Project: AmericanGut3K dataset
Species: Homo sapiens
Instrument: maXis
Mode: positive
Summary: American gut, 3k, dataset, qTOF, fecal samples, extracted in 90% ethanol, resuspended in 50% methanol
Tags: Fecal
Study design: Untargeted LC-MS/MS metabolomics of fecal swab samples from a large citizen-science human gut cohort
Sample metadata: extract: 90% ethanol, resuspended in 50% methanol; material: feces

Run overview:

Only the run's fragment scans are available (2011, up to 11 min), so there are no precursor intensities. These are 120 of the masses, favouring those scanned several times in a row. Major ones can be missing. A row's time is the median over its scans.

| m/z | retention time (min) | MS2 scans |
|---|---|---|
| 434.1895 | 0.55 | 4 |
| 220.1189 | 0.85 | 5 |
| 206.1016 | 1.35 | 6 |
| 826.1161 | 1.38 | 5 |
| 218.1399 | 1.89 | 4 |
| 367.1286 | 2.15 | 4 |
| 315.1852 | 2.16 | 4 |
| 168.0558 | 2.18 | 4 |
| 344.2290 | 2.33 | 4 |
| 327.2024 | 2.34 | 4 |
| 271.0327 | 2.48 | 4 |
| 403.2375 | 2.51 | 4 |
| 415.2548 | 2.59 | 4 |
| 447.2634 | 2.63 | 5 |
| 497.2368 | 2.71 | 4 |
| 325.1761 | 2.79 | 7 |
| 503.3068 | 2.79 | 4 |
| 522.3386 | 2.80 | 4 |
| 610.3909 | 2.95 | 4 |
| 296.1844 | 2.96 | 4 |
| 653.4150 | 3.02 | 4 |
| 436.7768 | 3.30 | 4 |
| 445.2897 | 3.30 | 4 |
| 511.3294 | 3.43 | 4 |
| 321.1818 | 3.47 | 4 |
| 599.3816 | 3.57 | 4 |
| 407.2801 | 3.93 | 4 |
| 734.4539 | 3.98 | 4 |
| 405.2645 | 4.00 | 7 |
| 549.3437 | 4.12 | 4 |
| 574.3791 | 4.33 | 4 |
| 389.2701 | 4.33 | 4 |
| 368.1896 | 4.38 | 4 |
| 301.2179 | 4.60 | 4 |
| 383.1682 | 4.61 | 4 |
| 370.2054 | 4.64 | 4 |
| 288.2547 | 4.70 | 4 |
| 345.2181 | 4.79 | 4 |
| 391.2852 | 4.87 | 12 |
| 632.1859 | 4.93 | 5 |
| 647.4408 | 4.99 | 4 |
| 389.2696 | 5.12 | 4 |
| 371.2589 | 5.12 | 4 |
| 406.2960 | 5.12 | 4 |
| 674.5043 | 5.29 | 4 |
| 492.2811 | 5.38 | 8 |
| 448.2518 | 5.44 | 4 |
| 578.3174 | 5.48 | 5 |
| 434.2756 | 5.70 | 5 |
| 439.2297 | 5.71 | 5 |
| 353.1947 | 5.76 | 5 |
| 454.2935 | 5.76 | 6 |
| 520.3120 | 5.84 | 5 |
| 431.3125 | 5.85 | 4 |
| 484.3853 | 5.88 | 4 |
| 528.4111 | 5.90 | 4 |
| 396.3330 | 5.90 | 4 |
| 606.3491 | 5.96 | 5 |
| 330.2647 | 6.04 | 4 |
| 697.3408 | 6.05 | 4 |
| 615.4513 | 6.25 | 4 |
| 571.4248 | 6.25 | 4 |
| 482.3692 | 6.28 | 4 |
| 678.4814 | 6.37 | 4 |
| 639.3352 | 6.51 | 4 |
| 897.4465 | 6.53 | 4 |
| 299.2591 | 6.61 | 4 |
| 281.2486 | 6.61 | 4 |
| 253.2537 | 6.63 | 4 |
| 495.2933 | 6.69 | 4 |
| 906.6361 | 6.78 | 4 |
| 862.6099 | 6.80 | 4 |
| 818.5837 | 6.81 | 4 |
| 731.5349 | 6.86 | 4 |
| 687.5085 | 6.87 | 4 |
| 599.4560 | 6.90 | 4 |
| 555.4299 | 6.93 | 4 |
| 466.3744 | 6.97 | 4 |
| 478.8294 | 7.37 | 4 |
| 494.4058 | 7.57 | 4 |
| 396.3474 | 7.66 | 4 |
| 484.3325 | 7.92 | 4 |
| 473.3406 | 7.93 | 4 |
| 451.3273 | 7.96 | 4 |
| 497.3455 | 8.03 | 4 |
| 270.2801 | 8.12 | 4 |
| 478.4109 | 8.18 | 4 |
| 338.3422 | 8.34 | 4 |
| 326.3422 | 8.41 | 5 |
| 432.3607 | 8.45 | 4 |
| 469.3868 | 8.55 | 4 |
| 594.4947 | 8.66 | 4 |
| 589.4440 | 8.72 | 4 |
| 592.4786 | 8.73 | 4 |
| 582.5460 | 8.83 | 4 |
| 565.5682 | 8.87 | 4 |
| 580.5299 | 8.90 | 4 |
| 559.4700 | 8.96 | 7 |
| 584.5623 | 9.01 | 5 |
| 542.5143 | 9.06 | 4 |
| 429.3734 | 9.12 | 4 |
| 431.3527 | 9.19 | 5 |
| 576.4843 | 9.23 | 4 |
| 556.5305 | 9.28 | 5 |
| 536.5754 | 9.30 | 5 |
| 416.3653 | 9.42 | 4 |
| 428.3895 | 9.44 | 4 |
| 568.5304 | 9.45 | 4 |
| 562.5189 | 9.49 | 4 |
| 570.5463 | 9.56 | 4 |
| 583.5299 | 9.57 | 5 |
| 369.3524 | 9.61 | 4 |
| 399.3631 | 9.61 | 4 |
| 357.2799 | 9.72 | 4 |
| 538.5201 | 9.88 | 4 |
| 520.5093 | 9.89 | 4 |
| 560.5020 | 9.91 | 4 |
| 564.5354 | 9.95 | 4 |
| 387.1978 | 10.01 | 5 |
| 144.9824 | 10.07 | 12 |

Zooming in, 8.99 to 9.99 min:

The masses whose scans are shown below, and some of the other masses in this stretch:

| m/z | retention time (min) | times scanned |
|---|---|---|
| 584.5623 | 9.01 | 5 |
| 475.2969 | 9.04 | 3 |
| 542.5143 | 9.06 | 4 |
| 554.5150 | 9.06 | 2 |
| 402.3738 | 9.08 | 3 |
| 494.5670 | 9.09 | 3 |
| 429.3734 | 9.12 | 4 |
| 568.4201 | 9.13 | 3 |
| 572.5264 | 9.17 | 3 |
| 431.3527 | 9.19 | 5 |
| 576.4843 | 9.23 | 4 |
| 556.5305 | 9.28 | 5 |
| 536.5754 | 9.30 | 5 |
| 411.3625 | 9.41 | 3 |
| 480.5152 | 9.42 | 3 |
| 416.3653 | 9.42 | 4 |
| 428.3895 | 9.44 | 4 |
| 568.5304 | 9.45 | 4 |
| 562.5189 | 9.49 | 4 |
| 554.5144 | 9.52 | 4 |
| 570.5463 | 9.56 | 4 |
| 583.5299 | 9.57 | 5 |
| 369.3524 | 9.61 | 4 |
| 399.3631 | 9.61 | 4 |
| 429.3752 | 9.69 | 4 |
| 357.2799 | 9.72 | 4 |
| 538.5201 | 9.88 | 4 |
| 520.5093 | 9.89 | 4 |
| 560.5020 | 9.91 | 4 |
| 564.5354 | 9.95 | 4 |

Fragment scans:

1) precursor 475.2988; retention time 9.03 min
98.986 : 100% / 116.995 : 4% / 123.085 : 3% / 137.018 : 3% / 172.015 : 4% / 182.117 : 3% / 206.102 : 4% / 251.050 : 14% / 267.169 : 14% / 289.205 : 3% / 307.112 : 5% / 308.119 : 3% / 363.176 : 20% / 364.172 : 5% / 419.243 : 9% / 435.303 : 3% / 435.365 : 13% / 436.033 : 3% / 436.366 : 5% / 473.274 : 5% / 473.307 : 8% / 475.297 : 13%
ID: Tentative composition C28H44O4P+. This scan alone may not settle the call. Estimated probability 0.88.
Assigned peaks: 98.986: H4O4P+ | 307.112: C16H20O4P+ loss of C12H24 | 363.176: C20H28O4P+ loss of C8H16 | 475.297: precursor
Structure candidates for C28H43O4P [M+H]+, most likely first: 12% CC(C)(C)CC(C)(C)c1ccc(OP(=O)(O)Oc2ccc(C(C)(C)CC(C)(C)C)cc2)cc1 | 4% bis(2,4-ditert-butylphenyl) hydrogen phosphate, CC(C)(C)c1ccc(OP(=O)(O)Oc2ccc(C(C)(C)C)cc2C(C)(C)C)c(C(C)(C)C)c1 | 84% not listed

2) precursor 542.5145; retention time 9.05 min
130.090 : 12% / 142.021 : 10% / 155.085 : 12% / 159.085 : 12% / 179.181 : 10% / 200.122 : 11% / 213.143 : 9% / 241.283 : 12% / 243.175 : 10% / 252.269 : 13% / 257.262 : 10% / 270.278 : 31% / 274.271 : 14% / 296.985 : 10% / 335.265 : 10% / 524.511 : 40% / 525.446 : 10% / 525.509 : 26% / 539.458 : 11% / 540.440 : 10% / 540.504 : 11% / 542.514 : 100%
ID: Tentative composition C33H68NO4+.

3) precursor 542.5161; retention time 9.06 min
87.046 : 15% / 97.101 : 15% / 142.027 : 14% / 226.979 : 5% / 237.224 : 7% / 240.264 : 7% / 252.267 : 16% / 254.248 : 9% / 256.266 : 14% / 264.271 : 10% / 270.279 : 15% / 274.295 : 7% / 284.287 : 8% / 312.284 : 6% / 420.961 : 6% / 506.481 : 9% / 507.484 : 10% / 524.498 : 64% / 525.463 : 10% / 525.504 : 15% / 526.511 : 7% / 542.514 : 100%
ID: Ion formula C33H68NO4+; adduct and structure open. This scan alone may not settle the call.

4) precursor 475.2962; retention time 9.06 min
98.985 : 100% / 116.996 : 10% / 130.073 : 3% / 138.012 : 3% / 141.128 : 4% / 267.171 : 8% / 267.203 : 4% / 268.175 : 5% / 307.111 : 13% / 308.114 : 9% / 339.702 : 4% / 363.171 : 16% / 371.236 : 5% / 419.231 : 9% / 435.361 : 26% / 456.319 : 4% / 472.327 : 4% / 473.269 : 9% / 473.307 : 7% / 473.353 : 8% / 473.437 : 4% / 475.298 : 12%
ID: Tentative composition C28H44O4P+. This scan alone may not settle the call. Estimated probability 0.82.
Assigned peaks: 98.985: H4O4P+ | 141.128: C9H17O+ | 307.111: C16H20O4P+ loss of C12H24 | 371.236: C20H36O4P+ loss of C8H8 | 475.298: precursor

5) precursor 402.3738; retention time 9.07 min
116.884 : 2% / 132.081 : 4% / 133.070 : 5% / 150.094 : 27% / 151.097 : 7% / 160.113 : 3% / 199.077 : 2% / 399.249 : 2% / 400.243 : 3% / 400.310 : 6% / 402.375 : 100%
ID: Tentative composition C27H48NO+. This scan alone may not settle the call.

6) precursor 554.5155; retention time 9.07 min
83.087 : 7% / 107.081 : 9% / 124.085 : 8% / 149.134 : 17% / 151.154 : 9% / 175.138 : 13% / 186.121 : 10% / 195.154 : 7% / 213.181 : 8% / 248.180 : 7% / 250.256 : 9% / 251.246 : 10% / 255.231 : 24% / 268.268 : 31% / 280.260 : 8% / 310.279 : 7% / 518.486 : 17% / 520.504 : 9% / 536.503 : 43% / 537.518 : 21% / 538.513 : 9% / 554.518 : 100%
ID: Ion formula C34H68NO4+; adduct and structure open.

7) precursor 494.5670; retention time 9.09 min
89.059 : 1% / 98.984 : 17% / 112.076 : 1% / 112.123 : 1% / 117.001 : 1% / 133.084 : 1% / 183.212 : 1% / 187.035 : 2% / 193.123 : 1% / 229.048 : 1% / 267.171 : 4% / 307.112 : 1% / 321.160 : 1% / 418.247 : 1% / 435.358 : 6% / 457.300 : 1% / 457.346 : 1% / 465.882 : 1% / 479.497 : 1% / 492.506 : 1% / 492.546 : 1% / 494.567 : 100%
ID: Tentative composition C34H72N+.

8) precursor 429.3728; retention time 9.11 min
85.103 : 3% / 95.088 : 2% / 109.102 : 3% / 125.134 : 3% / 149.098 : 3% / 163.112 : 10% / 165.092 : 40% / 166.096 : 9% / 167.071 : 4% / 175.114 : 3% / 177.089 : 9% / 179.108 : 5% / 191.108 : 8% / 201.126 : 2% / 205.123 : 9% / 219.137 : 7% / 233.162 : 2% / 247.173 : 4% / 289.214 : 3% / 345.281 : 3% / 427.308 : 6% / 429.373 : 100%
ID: Ion formula C29H49O2+; adduct and structure open. Estimated probability 0.98. Likely class: Prenol lipids.
Assigned peaks: 109.102: C8H13+ | 125.134: C9H17+ | 149.098: C10H13O+ | 163.112: C11H15O+ | 165.092: C10H13O2+ | 175.114: C12H15O+ | 179.108: C11H15O2+ | 191.108: C12H15O2+ | 205.123: C13H17O2+ | 345.281: C23H37O2+ loss of C6H12 | 429.373: precursor
Structure candidates for C29H48O2 [M+H]+, most likely first: 26% Cc1c(C)c2c(c(C)c1O)CCC(C)(C=CCC(C)CCCC(C)CCCC(C)C)O2 | 74% not listed

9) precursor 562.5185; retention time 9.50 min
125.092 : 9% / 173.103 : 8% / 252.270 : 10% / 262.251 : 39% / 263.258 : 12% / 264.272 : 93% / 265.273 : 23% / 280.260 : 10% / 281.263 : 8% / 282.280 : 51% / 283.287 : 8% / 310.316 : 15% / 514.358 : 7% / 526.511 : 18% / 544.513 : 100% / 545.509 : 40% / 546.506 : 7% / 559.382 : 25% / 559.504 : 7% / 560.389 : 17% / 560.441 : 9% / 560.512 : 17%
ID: Fragments are those of a ceramide. Mass fits Cer 18:1;O2/18:2, C36H67NO3, as [M+H]+.
Assigned peaks: 252.270: C17H34N+ | 282.280: C18H36NO+ | 544.513: C36H66NO2+ loss of H2O

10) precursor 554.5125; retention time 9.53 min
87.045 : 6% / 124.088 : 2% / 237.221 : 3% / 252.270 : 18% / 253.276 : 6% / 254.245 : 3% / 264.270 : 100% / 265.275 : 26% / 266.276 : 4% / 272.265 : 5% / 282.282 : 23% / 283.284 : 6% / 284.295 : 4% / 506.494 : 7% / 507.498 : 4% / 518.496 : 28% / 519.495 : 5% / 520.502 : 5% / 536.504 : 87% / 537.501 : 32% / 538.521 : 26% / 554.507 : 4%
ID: C34H68NO4+; most likely C34H67NO4 as [M+H]+. No structure assigned. Estimated probability 0.96.
Assigned peaks: 87.045: C4H7O2+ | 252.270: C17H34N+ | 264.270: C18H34N+ | 282.282: C18H36NO+ | 506.494: C33H64NO2+ loss of CH4O2 | 518.496: C34H64NO2+ loss of 2 H2O | 536.504: C34H66NO3+ loss of H2O

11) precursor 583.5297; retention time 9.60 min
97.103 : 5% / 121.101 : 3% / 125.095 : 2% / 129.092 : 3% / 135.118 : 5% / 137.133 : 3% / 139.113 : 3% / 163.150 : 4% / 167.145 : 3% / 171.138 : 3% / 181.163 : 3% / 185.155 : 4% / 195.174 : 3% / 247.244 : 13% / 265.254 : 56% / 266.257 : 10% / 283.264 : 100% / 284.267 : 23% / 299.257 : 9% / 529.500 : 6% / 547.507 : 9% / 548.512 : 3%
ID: C36H71O5+; most likely C36H70O5 as [M+H]+. No structure assigned. Estimated probability 0.98. Likely class: Fatty Acyls.
Assigned peaks: 135.118: C10H15+ | 163.150: C12H19+ | 247.244: C18H31+ | 265.254: C18H33O+ | 283.264: C18H35O2+ | 529.500: C36H65O2+ loss of 3 H2O
Structure candidates for C36H70O5 [M+H]+, most likely first: 13% 12-(12-hydroxyoctadecanoyloxy)octadecanoic acid, CCCCCCC(O)CCCCCCCCCCC(=O)OC(CCCCCC)CCCCCCCCCCC(=O)O | 6% 12-(7-hydroxyoctadecanoyloxy)octadecanoic acid, CCCCCCCCCCCC(O)CCCCCC(=O)OC(CCCCCC)CCCCCCCCCCC(=O)O | 81% not listed

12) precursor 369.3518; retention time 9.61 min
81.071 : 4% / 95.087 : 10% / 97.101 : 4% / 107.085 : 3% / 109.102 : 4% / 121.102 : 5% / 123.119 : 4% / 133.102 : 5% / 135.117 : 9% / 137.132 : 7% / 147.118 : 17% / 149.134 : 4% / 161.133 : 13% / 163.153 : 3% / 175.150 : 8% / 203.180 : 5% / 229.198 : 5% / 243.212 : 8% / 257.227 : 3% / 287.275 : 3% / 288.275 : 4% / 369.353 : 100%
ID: Ion formula C27H45+; adduct and structure open. Possibly formed in the source. Estimated probability 1.00.
Assigned peaks: 81.071: C6H9+ | 95.087: C7H11+ | 97.101: C7H13+ | 107.085: C8H11+ | 109.102: C8H13+ | 121.102: C9H13+ | 123.119: C9H15+ | 135.117: C10H15+ | 137.132: C10H17+ | 147.118: C11H15+ | 149.134: C11H17+ | 161.133: C12H17+ | 175.150: C13H19+ loss of C14H26 | 203.180: C15H23+ loss of C12H22 | 229.198: C17H25+ loss of C10H20 | 243.212: C18H27+ loss of C9H18 | 257.227: C19H29+ loss of C8H16 | 287.275: C21H35+ loss of C6H10 | 369.353: precursor

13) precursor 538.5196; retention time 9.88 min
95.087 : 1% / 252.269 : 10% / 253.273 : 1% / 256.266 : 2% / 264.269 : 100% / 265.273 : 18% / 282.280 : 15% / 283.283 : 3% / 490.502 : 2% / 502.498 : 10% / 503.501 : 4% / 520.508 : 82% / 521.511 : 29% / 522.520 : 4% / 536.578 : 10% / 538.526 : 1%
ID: Lipid: Cer 18:1;O2/16:0 (C34H67NO3, [M+H]+).
Assigned peaks: 252.269: C17H34N+ | 264.269: C18H34N+ | 282.280: C18H36NO+ | 502.498: C34H64NO+ loss of 2 H2O | 538.526: precursor

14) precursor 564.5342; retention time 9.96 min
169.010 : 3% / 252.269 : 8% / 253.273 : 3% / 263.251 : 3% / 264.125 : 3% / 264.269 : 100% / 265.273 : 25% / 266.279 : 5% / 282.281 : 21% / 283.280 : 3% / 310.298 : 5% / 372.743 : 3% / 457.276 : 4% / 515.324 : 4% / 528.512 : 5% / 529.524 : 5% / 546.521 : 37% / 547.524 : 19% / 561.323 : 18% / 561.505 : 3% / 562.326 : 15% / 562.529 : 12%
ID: The fragments point to ceramide: Cer 18:1;O2/18:1, C36H69NO3, [M+H]+.
Assigned peaks: 252.269: C17H34N+ | 264.269: C18H34N+ | 282.281: C18H36NO+

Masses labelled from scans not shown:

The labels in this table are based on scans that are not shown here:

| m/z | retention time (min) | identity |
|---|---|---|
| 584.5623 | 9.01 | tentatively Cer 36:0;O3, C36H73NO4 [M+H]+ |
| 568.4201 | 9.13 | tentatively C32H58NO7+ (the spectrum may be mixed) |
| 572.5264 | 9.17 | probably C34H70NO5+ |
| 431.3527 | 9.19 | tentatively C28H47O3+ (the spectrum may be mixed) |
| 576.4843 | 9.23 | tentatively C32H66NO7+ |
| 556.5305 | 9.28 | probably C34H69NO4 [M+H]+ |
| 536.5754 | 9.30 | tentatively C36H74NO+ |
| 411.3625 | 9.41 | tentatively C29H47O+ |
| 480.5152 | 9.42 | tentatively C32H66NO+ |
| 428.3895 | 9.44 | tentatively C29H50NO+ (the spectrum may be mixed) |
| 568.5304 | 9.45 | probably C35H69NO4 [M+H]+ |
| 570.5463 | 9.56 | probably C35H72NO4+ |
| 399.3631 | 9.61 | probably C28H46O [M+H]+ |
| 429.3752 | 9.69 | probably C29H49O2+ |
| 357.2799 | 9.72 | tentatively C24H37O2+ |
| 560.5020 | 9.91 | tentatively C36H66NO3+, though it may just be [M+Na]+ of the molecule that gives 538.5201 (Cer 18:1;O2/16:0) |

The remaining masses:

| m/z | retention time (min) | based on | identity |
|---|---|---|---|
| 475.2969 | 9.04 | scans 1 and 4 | tentatively C28H44O4P+ |
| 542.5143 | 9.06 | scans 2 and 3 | tentatively C33H68NO4+ |
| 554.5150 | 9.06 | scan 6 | probably C34H68NO4+ |
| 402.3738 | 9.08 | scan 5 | tentatively C27H48NO+ |
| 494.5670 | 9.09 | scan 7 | tentatively C34H72N+ |
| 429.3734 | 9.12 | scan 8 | C29H49O2+ |
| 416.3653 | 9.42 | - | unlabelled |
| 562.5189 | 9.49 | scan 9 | Cer 18:1;O2/18:2, C36H67NO3 [M+H]+ |
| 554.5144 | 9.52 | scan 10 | probably C34H67NO4 [M+H]+ |
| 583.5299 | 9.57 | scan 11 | probably C36H70O5 [M+H]+ |
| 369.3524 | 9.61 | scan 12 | C27H45+ |
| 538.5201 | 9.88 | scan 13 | Cer 18:1;O2/16:0, C34H67NO3 [M+H]+ |
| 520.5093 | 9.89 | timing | probably [M+H-H2O]+ of the molecule that gives 538.5201 (Cer 18:1;O2/16:0) |
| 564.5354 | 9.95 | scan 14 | Cer 18:1;O2/18:1, C36H69NO3 [M+H]+ |

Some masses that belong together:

- At 9.88 min, 2 masses probably come from one molecule, Cer 18:1;O2/16:0 (C34H67NO3): 538.5201 [M+H]+ and 520.5093 [M+H-H2O]+.